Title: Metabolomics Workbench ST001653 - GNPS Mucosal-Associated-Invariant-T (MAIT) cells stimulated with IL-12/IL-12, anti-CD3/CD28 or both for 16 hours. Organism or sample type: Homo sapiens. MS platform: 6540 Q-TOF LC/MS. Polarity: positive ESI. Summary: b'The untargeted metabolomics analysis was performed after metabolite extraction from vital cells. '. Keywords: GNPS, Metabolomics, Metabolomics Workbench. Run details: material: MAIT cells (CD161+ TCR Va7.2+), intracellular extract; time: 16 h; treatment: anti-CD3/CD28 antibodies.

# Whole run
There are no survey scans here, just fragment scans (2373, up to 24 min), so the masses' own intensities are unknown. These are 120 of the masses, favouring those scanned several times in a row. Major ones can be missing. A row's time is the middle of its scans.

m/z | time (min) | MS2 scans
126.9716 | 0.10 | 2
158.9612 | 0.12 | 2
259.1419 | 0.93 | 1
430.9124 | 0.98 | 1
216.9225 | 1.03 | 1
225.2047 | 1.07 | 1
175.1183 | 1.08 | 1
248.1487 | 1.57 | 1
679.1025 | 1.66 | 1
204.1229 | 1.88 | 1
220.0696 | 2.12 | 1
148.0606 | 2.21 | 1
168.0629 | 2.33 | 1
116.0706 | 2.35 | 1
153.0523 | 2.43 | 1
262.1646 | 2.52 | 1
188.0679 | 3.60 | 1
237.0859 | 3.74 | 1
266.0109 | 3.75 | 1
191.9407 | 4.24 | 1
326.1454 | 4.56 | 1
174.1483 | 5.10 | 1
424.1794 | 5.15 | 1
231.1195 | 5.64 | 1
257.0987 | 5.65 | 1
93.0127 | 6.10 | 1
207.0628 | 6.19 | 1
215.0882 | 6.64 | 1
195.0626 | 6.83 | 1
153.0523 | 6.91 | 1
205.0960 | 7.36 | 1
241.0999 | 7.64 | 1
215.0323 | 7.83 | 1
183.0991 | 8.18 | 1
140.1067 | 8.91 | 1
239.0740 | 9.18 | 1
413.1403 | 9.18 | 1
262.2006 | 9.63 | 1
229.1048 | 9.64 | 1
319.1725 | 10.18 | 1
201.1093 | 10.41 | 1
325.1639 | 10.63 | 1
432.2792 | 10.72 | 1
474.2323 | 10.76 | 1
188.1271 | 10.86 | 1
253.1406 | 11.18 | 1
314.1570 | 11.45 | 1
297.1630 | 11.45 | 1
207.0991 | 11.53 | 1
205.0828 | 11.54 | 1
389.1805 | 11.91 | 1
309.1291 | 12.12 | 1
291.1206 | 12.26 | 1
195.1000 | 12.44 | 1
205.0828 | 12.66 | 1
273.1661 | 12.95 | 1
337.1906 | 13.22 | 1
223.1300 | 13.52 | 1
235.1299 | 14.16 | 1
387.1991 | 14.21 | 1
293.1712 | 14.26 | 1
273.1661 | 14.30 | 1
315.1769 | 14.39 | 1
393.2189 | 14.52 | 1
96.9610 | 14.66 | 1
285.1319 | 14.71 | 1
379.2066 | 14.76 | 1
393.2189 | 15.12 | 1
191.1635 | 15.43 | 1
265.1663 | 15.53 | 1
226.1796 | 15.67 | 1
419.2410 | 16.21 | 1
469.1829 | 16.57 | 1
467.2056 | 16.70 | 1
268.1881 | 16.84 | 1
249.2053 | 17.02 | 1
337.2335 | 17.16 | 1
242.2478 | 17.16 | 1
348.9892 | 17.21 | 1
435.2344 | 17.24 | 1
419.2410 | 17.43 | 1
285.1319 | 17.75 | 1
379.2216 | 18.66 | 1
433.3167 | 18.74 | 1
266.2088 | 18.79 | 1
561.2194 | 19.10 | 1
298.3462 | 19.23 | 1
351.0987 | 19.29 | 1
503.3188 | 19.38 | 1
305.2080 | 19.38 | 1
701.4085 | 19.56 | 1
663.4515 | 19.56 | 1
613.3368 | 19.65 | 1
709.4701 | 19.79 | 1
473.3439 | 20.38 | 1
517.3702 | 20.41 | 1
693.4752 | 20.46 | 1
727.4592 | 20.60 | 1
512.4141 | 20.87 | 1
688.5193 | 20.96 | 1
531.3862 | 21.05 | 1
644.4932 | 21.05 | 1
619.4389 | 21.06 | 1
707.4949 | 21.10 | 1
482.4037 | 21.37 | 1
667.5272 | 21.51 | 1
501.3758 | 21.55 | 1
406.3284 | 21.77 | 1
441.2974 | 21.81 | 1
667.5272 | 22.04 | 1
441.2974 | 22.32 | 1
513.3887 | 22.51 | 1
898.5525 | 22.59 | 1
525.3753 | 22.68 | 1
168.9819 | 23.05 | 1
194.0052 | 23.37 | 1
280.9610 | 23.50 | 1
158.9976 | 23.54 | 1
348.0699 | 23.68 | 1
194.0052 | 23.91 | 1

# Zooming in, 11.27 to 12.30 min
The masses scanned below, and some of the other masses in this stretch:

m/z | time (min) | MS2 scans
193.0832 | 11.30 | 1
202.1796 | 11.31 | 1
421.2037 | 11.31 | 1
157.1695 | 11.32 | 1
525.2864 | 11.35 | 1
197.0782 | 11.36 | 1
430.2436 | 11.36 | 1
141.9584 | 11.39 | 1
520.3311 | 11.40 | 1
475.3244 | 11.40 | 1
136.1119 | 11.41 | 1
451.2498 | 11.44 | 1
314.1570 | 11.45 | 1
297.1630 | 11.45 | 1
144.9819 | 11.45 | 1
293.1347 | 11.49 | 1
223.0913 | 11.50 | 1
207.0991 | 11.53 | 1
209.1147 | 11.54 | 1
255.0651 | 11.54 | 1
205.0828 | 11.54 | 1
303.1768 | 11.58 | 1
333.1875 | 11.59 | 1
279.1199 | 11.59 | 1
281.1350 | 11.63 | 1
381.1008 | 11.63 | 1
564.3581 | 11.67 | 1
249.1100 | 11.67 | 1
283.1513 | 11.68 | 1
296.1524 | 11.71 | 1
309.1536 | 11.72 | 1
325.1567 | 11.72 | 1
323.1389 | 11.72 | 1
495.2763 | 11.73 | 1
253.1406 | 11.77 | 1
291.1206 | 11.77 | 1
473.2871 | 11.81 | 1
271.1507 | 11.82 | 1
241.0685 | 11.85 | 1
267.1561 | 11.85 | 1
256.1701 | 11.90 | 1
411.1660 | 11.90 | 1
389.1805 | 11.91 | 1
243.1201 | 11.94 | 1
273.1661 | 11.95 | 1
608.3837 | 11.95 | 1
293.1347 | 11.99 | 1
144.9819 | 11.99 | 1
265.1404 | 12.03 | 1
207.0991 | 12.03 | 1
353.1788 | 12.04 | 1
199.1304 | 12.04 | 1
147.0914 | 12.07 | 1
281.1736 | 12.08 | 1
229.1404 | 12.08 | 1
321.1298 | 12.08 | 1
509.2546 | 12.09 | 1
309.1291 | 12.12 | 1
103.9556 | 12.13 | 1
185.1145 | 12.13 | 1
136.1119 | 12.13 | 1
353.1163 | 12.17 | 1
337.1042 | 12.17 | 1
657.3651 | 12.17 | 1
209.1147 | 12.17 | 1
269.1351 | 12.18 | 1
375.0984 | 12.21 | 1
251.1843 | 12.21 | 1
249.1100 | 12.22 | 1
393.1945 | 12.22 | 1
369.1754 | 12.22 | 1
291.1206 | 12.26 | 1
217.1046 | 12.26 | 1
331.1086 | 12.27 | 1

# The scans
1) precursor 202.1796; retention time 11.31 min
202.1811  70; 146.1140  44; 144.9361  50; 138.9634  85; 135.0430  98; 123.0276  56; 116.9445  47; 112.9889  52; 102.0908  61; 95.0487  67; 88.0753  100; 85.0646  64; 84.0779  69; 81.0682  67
Ion C11H24NO2+, likely [M+H]+ of C11H23NO2; structure open. Some main peaks are unassigned, so the spectrum may be mixed.

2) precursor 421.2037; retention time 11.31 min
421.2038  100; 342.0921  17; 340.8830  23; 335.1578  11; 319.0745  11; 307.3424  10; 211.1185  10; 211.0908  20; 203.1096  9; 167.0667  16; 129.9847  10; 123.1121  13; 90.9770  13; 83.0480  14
Best ion formula, uncertain: C17H34NaO10+. Another ion of the same compound would help confirm this.

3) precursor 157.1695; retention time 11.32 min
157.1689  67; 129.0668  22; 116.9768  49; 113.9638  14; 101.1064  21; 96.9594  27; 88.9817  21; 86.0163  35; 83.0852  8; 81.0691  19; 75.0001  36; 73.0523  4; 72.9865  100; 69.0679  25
Mass differences fit C4H8 to 101.1064. Small ions: 101.1064 C5H13N2+, 83.0852 C6H11+.

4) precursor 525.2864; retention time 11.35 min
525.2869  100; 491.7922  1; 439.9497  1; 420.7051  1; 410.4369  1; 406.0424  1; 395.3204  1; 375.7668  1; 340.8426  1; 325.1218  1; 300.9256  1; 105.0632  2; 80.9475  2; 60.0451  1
Best ion formula, uncertain: C22H46NaO12+. Another ion of the same compound would help confirm this.

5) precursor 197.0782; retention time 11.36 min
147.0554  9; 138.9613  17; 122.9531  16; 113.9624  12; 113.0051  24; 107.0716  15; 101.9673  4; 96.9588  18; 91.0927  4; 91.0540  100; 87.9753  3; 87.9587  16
Best ion formula, uncertain: C8H14NaO4+. A better scan would help confirm this.

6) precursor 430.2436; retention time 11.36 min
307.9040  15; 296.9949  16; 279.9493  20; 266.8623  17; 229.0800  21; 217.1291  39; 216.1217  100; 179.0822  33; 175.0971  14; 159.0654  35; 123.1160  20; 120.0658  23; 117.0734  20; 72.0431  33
Likely COC(=O)CCC(=O)OCCN1C(C)(C)CC(OC(=O)CCC(=O)OC)CC1(C)C (C21H35NO8, [M+H]+). A better scan would help confirm this. Estimated probability 0.72.
Annotated peaks: 120.0658 C4H10NO3+ | 123.1160 C9H15+ | 159.0654 C7H11O4+ (piece *CCOC(=O)CCC(=O)OC) | 175.0971 C8H15O4+ | 216.1217 C10H18NO4+
Candidates for C21H35NO8 [M+H]+, with the chance of each: COC(=O)CCC(=O)OCCN1C(C)(C)CC(OC(=O)CCC(=O)OC)CC1(C)C, p=0.72 | something else, p=0.28

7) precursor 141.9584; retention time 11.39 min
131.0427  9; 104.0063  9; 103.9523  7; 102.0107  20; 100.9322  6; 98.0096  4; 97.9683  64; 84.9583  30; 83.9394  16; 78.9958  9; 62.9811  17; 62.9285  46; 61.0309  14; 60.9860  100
Reads as inorganic or metal-containing ion. Estimated probability 0.80.

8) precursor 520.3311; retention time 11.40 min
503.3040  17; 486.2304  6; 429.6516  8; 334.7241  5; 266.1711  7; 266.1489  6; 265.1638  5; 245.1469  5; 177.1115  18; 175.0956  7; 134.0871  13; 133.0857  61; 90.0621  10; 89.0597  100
undecaethylene glycol, OCCOCCOCCOCCOCCOCCOCCOCCOCCOCCOCCO; C22H46O12, [M+NH4]+. No standard was run. Estimated probability 0.92. Class: Organooxygen compounds.
Annotated peaks: 89.0597 C4H9O2+ (piece *CCOCCO) | 133.0857 C6H13O3+ (piece *CCOCCOCCO) | 175.0956 C8H15O4+ | 177.1115 C8H17O4+ (piece *CCOCCOCCOCCO) | 265.1638 C12H25O6+ (piece *CCOCCOCCOCCOCCOCCO) | 503.3040 C22H47O12+ (NH3 lost)
Candidates for C22H46O12 [M+NH4]+, with the chance of each: undecaethylene glycol, OCCOCCOCCOCCOCCOCCOCCOCCOCCOCCOCCO, p=0.92 | something else, p=0.08

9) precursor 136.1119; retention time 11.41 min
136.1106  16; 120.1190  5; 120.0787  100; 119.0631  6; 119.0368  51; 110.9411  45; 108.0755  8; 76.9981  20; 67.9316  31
Best ion formula, uncertain: C9H14N+. Some main peaks are unassigned, so the spectrum may be mixed.

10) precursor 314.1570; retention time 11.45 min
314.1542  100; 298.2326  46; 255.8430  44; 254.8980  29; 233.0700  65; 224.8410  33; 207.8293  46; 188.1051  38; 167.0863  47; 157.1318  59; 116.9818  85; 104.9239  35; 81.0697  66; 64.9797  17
Small ions: 167.0863 C13H11+, 81.0697 C6H9+.

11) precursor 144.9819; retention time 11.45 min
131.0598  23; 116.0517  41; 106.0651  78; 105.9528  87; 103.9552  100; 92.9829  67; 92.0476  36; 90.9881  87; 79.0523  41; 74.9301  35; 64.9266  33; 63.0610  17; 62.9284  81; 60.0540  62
Reads as inorganic or metal-containing ion. A better scan would help confirm this. Estimated probability 0.74.

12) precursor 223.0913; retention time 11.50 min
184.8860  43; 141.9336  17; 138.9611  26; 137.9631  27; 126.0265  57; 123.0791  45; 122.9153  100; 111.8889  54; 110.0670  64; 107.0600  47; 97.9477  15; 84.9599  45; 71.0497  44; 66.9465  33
Small ions: 107.0600 C6H7N2+, 71.0497 C4H7O+.

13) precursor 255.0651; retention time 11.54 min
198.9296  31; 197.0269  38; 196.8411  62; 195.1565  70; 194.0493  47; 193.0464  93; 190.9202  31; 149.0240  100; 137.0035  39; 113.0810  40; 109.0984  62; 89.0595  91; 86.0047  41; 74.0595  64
Best ion formula, uncertain: C15H11O4+. Some main peaks are unassigned, so the spectrum may be mixed.

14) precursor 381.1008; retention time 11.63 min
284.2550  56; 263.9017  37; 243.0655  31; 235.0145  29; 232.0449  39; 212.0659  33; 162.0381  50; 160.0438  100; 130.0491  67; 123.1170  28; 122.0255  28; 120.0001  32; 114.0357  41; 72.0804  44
Small ions: 130.0491 C5H8NO3+, 123.1170 C9H15+, 72.0804 C4H10N+.

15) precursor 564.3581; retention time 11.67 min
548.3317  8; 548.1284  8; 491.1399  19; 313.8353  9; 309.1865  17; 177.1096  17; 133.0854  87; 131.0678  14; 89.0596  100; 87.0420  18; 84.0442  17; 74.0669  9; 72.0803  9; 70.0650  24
The ion is C24H54NO13+. Estimated probability 0.98. Class: Organooxygen compounds.
Annotated peaks: 89.0596 C4H9O2+ | 133.0854 C6H13O3+

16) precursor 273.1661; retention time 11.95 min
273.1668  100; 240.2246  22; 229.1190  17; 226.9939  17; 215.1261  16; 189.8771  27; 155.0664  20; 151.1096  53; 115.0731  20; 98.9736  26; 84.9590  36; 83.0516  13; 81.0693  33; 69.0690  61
Small ions: 81.0693 C6H9+, 69.0690 C5H9+.

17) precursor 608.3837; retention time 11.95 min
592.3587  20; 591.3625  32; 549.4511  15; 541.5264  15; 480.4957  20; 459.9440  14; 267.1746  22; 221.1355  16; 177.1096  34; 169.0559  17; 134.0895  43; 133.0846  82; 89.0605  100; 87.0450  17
HO-PEG13-OH, OCCOCCOCCOCCOCCOCCOCCOCCOCCOCCOCCOCCOCCO; C26H54O14, [M+NH4]+. No standard was run.

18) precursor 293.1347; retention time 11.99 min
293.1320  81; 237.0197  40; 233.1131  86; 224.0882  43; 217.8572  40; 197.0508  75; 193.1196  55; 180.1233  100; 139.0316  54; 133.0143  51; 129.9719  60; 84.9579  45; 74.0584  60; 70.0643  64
Mass differences fit C2H4O2 to 233.1131. Small ions: 70.0643 C4H8N+. Commonly read as 70.0643 (proline immonium), though other structures fit.

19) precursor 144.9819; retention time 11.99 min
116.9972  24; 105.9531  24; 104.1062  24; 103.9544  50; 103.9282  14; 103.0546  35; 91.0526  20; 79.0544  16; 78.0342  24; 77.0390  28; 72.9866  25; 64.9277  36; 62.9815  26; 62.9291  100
Reads as inorganic or metal-containing ion. A better scan would help confirm this. Estimated probability 0.78.

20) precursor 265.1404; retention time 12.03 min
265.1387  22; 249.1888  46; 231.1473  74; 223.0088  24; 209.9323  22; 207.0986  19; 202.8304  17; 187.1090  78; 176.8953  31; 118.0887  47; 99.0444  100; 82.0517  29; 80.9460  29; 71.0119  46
Small ions: 99.0444 C5H7O2+, 71.0119 C3H3O2+.

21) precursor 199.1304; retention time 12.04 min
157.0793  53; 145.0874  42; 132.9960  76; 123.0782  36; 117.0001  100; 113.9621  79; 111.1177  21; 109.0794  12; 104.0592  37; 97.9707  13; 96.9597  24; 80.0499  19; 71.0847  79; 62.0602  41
Small ions: 71.0847 C5H11+, 62.0602 C2H8NO+.

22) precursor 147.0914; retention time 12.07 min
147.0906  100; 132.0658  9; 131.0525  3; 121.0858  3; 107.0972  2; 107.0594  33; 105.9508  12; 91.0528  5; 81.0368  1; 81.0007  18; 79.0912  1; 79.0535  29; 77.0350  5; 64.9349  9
Ion C9H11N2+, likely [M+H]+ of C9H10N2; structure open. Estimated probability 0.80.
Annotated peaks: 79.0535 C6H7+ (C3H4N2 lost) | 107.0594 C6H7N2+ (C3H4 lost) | 147.0906 C9H11N2+ (precursor)
Candidates for C9H10N2 [M+H]+, with the chance of each: 2,6-dimethyl-1H-benzimidazole, Cc1ccc2nc(C)[nH]c2c1, p=0.07 | 5-[(3E)-hexa-1,3,5-trien-3-yl]-1H-imidazole, C=CC=C(C=C)c1cnc[nH]1, p=0.04 | something else, p=0.89

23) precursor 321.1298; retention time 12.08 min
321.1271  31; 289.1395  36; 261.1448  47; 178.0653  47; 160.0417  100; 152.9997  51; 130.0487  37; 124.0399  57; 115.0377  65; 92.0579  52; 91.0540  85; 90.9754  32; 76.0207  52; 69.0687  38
Small ions: 124.0399 C6H6NO2+, 91.0540 C7H7+. Commonly read as 91.0540 (benzyl or tropylium), though other structures fit.

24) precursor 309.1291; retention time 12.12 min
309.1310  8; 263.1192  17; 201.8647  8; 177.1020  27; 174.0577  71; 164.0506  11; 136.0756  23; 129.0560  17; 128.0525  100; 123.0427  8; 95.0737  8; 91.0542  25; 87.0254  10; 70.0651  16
Small ions: 91.0542 C7H7+, 70.0651 C4H8N+. Commonly read as 91.0542 (benzyl or tropylium), 70.0651 (proline immonium), though other structures fit.

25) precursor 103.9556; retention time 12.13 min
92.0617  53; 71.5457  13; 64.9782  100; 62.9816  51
Reads as inorganic or metal-containing ion. A better scan would help confirm this. Estimated probability 0.78.

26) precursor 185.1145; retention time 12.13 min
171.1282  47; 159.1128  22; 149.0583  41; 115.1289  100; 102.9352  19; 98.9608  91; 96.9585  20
Best ion formula, uncertain: C8H18NaO3+. Another ion of the same compound would help confirm this. Some main peaks are unassigned, so the spectrum may be mixed.

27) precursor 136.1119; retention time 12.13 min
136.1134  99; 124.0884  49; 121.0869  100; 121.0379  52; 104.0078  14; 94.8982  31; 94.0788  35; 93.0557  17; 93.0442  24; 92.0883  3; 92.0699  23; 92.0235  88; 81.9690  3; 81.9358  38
The ion is C9H14N+. A better scan would help confirm this. Some main peaks are unassigned, so the spectrum may be mixed.

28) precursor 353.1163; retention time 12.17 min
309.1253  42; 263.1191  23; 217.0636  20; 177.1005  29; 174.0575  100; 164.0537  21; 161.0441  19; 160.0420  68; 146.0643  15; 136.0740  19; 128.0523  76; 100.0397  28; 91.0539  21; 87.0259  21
Tentatively Benzylpenicilloic acid, CC1(C)SC(C(NC(=O)Cc2ccccc2)C(=O)O)NC1C(=O)O (C16H20N2O5S, [M+H]+). Estimated probability 0.66. Class: Carboxylic acids and derivatives.
Annotated peaks: 87.0259 C4H7S+ | 91.0539 C7H7+ | 100.0397 C4H6NO2+ | 128.0523 C6H10NS+ | 160.0420 C6H10NO2S+ | 174.0575 C7H12NO2S+ | 217.0636 C8H13N2O3S+ | 309.1253 C15H21N2O3S+ (CO2 lost)
Candidates for C16H20N2O5S [M+H]+, with the chance of each: Benzylpenicilloic acid, CC1(C)SC(C(NC(=O)Cc2ccccc2)C(=O)O)NC1C(=O)O, p=0.66 | CC1(C)C(C(=O)O)N2C(=O)C(NC(=O)Cc3ccccc3)C2[SH]1O, p=0.07 | something else, p=0.27

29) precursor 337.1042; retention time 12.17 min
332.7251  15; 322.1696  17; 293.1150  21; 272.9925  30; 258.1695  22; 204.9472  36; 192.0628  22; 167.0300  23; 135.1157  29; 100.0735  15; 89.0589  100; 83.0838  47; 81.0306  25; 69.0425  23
Mass differences fit CO2 to 293.1150. Small ions: 89.0589 C4H9O2+. Commonly read as 89.0589 (polyethylene glycol unit), though other structures fit.

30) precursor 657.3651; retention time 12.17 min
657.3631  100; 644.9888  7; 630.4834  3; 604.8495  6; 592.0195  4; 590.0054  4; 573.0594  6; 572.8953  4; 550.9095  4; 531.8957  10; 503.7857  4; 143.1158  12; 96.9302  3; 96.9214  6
The ion is C28H58NaO15+. Another ion of the same compound would help confirm this.

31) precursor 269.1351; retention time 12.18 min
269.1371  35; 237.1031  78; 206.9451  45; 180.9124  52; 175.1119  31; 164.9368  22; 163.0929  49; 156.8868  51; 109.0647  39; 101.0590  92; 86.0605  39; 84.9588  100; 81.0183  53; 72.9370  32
Small ions: 86.0605 C4H8NO+.

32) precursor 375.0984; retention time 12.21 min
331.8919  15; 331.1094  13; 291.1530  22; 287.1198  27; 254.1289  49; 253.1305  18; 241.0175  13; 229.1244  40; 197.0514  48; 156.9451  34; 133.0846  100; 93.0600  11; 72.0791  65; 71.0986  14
Appears at about the same time as scan 28, and the two masses fit one molecule, C16H20N2O5S, as [M+H]+ there and [M+Na]+ here. The ion is then C16H20N2NaO5S+.

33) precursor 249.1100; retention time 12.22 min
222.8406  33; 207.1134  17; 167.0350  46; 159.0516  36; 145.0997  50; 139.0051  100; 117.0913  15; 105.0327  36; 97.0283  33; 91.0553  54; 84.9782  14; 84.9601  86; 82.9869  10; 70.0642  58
Small ions: 117.0913 C6H13O2+, 70.0642 C4H8N+. Commonly read as 70.0642 (proline immonium), though other structures fit.

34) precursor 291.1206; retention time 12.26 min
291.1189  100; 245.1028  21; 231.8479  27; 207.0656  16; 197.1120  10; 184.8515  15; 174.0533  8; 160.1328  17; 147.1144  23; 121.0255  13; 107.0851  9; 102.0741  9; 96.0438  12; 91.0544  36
Small ions: 107.0851 C8H11+, 91.0544 C7H7+. Commonly read as 91.0544 (benzyl or tropylium), though other structures fit.

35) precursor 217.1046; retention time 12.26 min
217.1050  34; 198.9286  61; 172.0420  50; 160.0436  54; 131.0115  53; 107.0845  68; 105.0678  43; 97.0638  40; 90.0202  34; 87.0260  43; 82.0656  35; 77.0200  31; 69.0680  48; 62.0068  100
Small ions: 107.0845 C8H11+, 82.0656 C5H8N+.

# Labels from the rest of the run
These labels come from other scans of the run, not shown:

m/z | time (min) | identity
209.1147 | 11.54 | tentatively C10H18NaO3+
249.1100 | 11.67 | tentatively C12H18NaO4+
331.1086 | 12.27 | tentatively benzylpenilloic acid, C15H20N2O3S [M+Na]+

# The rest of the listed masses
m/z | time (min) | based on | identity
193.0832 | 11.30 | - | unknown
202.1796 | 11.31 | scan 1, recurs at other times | probably C11H23NO2 [M+H]+ (the spectrum may be mixed) (perhaps background, or a peak's tail)
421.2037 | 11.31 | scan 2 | tentatively C17H34NaO10+
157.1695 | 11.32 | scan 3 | unknown
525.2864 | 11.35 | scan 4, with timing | probably [M+Na]+ of the molecule that gives 520.3311 (undecaethylene glycol), usually a lab contaminant
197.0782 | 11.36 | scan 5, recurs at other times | tentatively C8H14NaO4+ (perhaps background, or a peak's tail)
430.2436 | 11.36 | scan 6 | likely COC(=O)CCC(=O)OCCN1C(C)(C)CC(OC(=O)CCC(=O)OC)CC1(C)C, C21H35NO8 [M+H]+, usually a lab contaminant
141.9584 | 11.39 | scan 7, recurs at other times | probably an inorganic or metal-containing ion (perhaps background, or a peak's tail)
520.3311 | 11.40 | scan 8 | undecaethylene glycol, C22H46O12 [M+NH4]+, usually a lab contaminant
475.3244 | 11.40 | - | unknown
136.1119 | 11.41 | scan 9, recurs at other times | tentatively C9H14N+ (the spectrum may be mixed) (perhaps background, or a peak's tail)
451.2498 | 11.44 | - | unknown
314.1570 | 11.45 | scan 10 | unknown
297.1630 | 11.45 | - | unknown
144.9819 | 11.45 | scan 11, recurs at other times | probably an inorganic or metal-containing ion (perhaps background, or a peak's tail)
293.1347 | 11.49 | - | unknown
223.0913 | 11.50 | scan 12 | unknown
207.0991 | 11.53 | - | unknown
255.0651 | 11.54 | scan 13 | tentatively C15H11O4+ (the spectrum may be mixed)
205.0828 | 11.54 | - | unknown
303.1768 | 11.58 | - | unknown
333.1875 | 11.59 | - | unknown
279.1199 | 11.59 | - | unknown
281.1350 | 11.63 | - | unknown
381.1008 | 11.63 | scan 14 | unknown
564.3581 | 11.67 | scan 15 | C24H54NO13+
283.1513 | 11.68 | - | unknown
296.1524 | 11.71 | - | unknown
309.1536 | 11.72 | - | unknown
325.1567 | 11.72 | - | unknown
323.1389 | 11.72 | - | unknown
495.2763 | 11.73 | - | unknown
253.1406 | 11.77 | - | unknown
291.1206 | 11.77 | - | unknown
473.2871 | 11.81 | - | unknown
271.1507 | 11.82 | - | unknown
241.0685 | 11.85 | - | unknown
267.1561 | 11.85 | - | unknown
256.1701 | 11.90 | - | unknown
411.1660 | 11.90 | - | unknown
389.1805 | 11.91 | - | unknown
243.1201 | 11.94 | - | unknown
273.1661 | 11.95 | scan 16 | unknown
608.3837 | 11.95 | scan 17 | likely HO-PEG13-OH, C26H54O14 [M+NH4]+, usually a lab contaminant
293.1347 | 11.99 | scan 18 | unknown
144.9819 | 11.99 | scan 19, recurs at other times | probably an inorganic or metal-containing ion (perhaps background, or a peak's tail)
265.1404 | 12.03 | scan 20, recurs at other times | unknown (perhaps background, or a peak's tail)
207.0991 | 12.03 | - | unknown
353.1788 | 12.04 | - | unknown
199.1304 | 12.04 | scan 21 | unknown
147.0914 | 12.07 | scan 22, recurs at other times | probably C9H10N2 [M+H]+ (perhaps background, or a peak's tail)
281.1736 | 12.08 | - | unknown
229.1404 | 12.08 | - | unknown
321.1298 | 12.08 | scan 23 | unknown
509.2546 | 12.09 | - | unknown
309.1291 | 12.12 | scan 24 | unknown
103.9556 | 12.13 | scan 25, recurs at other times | probably an inorganic or metal-containing ion (perhaps background, or a peak's tail)
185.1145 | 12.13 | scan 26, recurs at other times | tentatively C8H18NaO3+ (the spectrum may be mixed) (perhaps background, or a peak's tail)
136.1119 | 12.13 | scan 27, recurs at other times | probably C9H14N+ (the spectrum may be mixed) (perhaps background, or a peak's tail)
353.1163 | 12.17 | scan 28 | tentatively Benzylpenicilloic acid, C16H20N2O5S [M+H]+
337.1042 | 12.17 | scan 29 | unknown
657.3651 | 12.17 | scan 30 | probably C28H58NaO15+
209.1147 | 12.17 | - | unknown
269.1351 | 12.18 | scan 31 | unknown
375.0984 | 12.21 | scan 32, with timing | probably [M+Na]+ of the molecule that gives 353.1163 (tentatively Benzylpenicilloic acid)
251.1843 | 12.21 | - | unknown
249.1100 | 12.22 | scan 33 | unknown
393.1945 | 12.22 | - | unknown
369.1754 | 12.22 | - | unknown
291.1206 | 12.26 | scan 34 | unknown
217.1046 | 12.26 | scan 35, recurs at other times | unknown (perhaps background, or a peak's tail)

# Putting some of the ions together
- At 11.40 min, 2 masses probably come from one molecule, undecaethylene glycol (C22H46O12), usually a lab contaminant: 520.3311 [M+NH4]+ and 525.2864 [M+Na]+.
- At 12.17 min, 2 masses probably come from one molecule, tentatively Benzylpenicilloic acid (C16H20N2O5S): 353.1163 [M+H]+ and 375.0984 [M+Na]+.